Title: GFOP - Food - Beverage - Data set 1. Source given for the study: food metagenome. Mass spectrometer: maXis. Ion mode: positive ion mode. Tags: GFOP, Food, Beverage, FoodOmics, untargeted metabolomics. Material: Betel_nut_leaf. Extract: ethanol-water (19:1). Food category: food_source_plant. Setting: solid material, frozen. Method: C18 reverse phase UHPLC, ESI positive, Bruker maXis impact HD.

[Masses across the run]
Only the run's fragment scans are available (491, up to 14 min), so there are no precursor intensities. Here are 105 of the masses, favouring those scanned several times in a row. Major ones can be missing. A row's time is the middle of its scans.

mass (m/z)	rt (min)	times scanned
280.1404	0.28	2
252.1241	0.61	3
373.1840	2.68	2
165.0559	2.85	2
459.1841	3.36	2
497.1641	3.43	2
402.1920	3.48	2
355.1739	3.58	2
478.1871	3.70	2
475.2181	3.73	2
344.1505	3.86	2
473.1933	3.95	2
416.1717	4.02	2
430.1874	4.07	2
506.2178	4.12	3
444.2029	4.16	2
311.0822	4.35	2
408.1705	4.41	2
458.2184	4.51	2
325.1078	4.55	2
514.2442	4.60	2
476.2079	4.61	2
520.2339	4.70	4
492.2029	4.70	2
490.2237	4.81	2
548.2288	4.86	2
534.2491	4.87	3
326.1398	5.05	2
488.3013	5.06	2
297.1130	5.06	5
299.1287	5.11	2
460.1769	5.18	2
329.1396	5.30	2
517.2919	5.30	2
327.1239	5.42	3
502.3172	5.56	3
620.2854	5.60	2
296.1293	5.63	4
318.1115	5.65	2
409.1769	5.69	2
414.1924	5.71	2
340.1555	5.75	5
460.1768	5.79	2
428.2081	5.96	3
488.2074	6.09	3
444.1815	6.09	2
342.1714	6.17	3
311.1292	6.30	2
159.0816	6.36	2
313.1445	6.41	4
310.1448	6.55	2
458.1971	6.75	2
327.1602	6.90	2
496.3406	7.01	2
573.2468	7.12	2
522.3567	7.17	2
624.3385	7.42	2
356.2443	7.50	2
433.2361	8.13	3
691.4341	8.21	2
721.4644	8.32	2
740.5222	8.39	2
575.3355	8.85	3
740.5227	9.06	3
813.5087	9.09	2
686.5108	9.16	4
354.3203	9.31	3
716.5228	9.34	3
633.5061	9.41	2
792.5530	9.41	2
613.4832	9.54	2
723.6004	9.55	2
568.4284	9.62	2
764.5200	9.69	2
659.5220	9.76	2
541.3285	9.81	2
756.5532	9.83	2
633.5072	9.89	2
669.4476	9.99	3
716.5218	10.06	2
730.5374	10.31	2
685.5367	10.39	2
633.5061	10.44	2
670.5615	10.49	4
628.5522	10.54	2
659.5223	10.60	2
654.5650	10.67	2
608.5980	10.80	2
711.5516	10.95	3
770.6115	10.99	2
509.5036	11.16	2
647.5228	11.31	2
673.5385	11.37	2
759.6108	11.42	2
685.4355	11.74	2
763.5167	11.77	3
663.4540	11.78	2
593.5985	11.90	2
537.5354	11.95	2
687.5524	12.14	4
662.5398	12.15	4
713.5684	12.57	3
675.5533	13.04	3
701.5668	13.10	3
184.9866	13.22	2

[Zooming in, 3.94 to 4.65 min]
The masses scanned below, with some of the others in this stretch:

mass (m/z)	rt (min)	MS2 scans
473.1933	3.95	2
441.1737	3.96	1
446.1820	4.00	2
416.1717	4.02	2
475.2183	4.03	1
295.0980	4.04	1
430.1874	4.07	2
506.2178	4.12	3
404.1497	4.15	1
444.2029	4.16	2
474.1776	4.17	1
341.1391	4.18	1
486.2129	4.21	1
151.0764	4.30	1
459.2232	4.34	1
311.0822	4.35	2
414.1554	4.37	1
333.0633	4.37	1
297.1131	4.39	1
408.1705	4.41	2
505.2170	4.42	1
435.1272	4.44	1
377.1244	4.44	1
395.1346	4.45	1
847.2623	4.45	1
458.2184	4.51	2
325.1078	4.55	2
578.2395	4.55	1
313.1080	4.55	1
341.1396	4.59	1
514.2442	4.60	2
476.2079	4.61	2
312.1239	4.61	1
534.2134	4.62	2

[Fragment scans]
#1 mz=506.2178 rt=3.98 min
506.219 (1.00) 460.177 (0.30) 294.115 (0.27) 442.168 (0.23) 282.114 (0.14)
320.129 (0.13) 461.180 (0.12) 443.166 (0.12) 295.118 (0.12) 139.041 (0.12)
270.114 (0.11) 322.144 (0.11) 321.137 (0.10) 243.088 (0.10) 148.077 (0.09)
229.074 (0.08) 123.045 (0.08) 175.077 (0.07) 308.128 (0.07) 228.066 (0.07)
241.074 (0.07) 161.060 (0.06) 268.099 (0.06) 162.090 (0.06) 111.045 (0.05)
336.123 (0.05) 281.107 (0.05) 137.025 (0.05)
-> Fragments: 460.177 C27H26NO6+, 442.168 C27H24NO5+, 294.115 C18H16NO3+. Tentative composition C29H32NO7+.

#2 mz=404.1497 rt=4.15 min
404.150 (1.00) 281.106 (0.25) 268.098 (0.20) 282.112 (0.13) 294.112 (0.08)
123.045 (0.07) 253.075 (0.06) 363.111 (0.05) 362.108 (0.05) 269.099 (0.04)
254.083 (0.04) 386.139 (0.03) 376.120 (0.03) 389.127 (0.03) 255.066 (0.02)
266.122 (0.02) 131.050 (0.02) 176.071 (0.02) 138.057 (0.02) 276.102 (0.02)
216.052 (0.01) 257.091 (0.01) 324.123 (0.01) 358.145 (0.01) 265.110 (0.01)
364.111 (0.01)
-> Peaks explained: 268.098 C16H14NO3+, 123.045 C7H7O2+. C24H22NO5+; most likely C24H21NO5 as [M+H]+. No structure assigned.

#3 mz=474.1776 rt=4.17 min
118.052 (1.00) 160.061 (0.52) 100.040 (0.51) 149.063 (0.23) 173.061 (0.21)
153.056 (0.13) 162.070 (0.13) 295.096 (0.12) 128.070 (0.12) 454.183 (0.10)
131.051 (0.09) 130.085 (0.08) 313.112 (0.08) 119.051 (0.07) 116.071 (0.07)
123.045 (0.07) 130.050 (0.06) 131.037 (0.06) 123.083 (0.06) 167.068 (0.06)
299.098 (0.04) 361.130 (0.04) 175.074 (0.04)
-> Small ions: 123.083 C8H11O+, 116.071 C5H10NO2+, 100.040 C4H6NO2+.

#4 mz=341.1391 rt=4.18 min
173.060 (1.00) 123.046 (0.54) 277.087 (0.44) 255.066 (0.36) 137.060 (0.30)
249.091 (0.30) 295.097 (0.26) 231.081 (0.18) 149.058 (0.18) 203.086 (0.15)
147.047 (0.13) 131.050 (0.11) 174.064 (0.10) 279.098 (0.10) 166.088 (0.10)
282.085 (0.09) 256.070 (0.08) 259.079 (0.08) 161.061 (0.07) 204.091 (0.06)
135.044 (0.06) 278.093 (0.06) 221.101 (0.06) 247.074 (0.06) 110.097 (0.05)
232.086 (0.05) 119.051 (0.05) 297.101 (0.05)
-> Fragments: 277.087 C18H13O3+, 173.060 C11H9O2+, 123.046 C7H7O2+. Tentative composition C20H21O5+.

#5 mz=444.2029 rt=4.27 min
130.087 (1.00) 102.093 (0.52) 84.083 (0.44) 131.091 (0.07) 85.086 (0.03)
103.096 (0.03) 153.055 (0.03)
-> Candidate ion formulas, none certain: C24H30NO7+ 0.50. Assuming C24H30NO7+: assigned product ions: 130.087 C6H12NO2+, 102.093 C5H12NO+, 84.083 C5H10N+.

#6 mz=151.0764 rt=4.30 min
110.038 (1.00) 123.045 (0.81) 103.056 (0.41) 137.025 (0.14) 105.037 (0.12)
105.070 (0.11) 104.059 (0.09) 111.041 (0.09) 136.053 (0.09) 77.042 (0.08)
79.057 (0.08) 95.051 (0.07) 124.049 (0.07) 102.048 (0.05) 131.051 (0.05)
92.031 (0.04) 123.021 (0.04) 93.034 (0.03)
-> Fragments: 123.045 C7H7O2+, 105.070 C8H9+, 103.056 C8H7+. C9H11O2+; most likely C9H10O2 as [M+H]+. No structure assigned. Class: Phenols.
Structure candidates for C9H10O2 [M+H]+, most likely first:
- 0.17 4-Allylpyrocatechol, C=CCc1ccc(O)c(O)c1
- 0.83 something else

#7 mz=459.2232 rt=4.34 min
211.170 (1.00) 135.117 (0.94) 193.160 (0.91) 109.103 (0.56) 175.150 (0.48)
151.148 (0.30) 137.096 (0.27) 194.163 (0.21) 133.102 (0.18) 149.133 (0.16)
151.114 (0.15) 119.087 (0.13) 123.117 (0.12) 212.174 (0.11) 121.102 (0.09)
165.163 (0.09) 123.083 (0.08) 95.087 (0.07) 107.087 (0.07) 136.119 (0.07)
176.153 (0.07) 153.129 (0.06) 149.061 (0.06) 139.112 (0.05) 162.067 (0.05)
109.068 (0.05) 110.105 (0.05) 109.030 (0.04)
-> Assigned ions: 211.170 C13H23O2+, 193.160 C13H21O+, 135.117 C10H15+. Tentatively CC1=CC(=O)CC(C)(C)C1CCC(C)OC1OC(COC(=O)CC(=O)O)C(O)C(O)C1O or a related isomer (C22H34O10, [M+H]+). Class: Fatty Acyls.

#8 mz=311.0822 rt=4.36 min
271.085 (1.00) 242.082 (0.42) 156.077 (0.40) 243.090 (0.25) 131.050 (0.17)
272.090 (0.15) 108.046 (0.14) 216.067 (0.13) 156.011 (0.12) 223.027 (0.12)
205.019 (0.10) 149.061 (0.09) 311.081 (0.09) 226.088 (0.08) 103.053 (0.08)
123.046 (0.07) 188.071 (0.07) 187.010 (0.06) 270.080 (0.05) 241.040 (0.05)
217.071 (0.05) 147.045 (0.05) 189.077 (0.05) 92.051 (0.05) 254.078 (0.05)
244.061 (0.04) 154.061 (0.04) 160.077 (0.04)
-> Ion formula C12H15N4O4S+; adduct and structure open. Class: Benzene and substituted derivatives. A better scan would help confirm this.

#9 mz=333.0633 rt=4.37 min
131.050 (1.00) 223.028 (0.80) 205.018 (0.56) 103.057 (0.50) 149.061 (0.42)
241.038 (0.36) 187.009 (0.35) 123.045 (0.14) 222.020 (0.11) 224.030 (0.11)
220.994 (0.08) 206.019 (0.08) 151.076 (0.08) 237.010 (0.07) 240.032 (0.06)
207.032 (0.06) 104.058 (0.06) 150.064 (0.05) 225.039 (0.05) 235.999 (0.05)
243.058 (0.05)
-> Likely Sulfadimethoxine, COc1cc(NS(=O)(=O)c2ccc(N)cc2)nc(OC)n1 (C12H14N4O4S, [M+Na]+). Class: Benzene and substituted derivatives. Another ion of the same compound would help confirm this.

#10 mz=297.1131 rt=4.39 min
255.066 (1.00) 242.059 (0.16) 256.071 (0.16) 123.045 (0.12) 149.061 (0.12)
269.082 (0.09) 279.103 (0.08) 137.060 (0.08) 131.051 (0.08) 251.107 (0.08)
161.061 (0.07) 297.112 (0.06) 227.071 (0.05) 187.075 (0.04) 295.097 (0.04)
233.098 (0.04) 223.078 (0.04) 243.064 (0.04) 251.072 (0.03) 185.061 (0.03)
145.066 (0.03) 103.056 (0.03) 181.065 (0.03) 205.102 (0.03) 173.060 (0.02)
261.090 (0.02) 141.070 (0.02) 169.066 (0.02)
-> Assigned product ions: 255.066 C15H11O4+, 149.061 C9H9O2+, 123.045 C7H7O2+. C18H17O4+; most likely C18H16O4 as [M+H]+. No structure assigned.

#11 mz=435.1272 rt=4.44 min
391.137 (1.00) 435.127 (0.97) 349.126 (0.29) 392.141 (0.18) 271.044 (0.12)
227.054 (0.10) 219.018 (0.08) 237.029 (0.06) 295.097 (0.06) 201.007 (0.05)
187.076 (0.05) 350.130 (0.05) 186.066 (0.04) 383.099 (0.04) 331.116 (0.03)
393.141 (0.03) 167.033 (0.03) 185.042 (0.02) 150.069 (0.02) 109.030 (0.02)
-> C19H24NaO10+; most likely C19H24O10 as [M+Na]+. No structure assigned.
Structure candidates for C19H24O10 [M+Na]+, most likely first:
- 0.34 C=CCc1ccc(OC2OC(COC(=O)CC(=O)O)C(O)C(O)C2O)c(OC)c1
- 0.66 something else

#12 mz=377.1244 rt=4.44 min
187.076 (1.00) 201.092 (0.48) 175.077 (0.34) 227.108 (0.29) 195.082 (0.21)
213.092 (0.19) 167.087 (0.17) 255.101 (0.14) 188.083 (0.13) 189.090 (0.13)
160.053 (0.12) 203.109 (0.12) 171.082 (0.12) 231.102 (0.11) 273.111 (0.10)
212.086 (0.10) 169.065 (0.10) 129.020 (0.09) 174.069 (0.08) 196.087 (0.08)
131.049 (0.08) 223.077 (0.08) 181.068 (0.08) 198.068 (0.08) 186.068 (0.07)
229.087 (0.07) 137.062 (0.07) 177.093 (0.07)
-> Peaks explained: 201.092 C13H13O2+, 187.076 C12H11O2+. C19H21O8+; most likely C19H20O8 as [M+H]+. No structure assigned.

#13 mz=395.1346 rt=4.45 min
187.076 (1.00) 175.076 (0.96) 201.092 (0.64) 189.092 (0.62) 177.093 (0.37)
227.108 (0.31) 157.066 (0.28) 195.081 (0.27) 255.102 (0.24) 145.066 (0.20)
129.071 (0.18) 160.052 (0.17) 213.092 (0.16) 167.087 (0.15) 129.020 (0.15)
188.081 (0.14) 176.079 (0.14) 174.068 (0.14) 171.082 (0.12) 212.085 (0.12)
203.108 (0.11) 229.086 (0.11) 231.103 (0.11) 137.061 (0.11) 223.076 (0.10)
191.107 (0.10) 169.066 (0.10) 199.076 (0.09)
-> Peaks explained: 227.108 C15H15O2+, 201.092 C13H13O2+, 189.092 C12H13O2+, 187.076 C12H11O2+, 177.093 C11H13O2+, 175.076 C11H11O2+. Ion formula C19H23O9+; adduct and structure open.

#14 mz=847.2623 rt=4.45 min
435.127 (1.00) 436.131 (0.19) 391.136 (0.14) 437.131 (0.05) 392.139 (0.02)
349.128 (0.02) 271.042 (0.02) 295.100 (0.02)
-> Comes out with scan 11, and the two masses fit one molecule, C19H24O10, as [M+Na]+ there and [2M+Na]+ here. The ion is then C38H48NaO20+.

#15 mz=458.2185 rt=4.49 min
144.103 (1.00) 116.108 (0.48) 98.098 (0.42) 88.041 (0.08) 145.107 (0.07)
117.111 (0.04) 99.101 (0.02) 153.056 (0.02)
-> Candidate ion formulas, none certain: C25H32NO7+ 0.66; C22H36NO7S+ 0.11. Assuming C25H32NO7+: fragments: 144.103 C7H14NO2+, 116.108 C6H14NO+.

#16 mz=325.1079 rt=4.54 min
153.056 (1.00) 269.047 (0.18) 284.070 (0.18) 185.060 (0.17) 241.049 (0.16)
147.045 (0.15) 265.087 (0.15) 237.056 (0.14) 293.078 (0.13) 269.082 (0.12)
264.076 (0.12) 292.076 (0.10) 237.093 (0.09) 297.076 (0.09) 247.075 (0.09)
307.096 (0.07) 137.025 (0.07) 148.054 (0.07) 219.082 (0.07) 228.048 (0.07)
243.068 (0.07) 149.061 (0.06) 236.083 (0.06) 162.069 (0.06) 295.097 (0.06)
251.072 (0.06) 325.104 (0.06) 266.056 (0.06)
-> Peaks explained: 269.047 C15H9O5+, 185.060 C12H9O2+, 153.056 C8H9O3+. Ion formula C19H17O5+; adduct and structure open.

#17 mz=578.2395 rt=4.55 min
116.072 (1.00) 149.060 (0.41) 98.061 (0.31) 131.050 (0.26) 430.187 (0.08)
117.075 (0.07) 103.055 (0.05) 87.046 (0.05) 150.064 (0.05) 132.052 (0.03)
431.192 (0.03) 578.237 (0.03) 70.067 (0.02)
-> Small ions: 116.072 C5H10NO2+, 87.046 C4H7O2+.

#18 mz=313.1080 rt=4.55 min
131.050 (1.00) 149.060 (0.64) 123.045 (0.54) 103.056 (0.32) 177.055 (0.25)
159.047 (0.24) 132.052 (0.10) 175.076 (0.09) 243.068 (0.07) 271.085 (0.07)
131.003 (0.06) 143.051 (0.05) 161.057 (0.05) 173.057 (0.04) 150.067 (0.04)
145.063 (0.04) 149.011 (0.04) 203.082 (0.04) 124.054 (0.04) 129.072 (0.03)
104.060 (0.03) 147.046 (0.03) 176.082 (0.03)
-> C18H17O5+; most likely C18H16O5 as [M+H]+. No structure assigned.

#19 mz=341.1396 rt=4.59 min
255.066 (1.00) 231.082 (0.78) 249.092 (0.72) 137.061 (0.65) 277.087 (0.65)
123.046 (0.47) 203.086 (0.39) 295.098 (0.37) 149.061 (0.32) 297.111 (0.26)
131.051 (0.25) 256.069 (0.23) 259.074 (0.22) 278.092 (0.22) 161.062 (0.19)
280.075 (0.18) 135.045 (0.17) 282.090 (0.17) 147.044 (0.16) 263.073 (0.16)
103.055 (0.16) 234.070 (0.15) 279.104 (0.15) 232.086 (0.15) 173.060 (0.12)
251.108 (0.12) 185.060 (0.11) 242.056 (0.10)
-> Peaks explained: 255.066 C15H11O4+, 249.092 C17H13O2+, 231.082 C17H11O+. Tentative composition C20H21O5+.

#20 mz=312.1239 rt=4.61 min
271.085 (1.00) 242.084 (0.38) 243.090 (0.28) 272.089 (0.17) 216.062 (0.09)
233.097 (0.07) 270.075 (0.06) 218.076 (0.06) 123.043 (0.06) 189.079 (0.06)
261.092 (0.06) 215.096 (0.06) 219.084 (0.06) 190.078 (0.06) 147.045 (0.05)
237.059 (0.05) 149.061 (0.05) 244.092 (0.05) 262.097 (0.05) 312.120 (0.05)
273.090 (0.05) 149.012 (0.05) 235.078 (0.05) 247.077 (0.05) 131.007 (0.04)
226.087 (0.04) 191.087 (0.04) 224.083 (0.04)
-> Assigned product ions: 242.084 C14H12NO3+, 233.097 C17H13O+, 219.084 C16H11O+. Ion formula C18H18NO4+; adduct and structure open.

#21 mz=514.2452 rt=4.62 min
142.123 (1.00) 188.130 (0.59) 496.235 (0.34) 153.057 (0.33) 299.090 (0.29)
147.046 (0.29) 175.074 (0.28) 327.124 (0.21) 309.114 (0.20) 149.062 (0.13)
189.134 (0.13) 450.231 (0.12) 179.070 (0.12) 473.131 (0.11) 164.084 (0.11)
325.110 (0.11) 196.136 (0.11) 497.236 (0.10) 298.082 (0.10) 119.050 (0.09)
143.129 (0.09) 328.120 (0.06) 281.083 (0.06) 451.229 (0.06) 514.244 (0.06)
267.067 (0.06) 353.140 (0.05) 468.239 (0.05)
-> Candidate ion formulas, none certain: C26H37NNaO8+ 0.13. Precursor loses H2O to 496.235, CH2O2 + H2O to 450.231.

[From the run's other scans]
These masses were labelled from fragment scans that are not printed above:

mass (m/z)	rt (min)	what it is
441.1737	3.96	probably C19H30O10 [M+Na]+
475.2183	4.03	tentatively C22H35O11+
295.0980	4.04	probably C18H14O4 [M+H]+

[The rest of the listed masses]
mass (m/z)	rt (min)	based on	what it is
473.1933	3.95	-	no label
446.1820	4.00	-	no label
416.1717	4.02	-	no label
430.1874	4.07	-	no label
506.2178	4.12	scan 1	tentatively C29H32NO7+
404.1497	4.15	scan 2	probably C24H21NO5 [M+H]+
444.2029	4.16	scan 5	no label
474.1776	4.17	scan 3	no label
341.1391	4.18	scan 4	tentatively C20H21O5+
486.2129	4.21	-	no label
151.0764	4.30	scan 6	probably C9H10O2 [M+H]+
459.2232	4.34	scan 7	tentatively CC1=CC(=O)CC(C)(C)C1CCC(C)OC1OC(COC(=O)CC(=O)O)C(O)C(O)C1O or an isomer, C22H34O10 [M+H]+
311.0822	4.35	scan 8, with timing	probably [M+H]+ of the molecule that gives 333.0633 (likely Sulfadimethoxine), often an added standard
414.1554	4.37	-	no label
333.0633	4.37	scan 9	likely Sulfadimethoxine, C12H14N4O4S [M+Na]+, often an added standard
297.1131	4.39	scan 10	probably C18H16O4 [M+H]+
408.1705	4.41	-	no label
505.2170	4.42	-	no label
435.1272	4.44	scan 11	probably C19H24O10 [M+Na]+
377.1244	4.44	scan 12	probably C19H20O8 [M+H]+
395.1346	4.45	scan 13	C19H23O9+
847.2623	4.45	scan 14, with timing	probably [2M+Na]+ of the molecule that gives 435.1272 (C19H24O10)
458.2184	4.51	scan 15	no label
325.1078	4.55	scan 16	C19H17O5+
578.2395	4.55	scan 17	no label
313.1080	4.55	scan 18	probably C18H16O5 [M+H]+
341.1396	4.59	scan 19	tentatively C20H21O5+
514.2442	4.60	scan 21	no label
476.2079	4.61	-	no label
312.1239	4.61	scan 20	C18H18NO4+
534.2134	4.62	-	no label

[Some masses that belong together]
- At 4.37 min, 2 masses probably come from one molecule, likely Sulfadimethoxine (C12H14N4O4S), often an added standard: 333.0633 [M+Na]+ and 311.0822 [M+H]+.
- At 4.44 min, 2 masses probably come from one molecule, C19H24O10: 435.1272 [M+Na]+ and 847.2623 [2M+Na]+.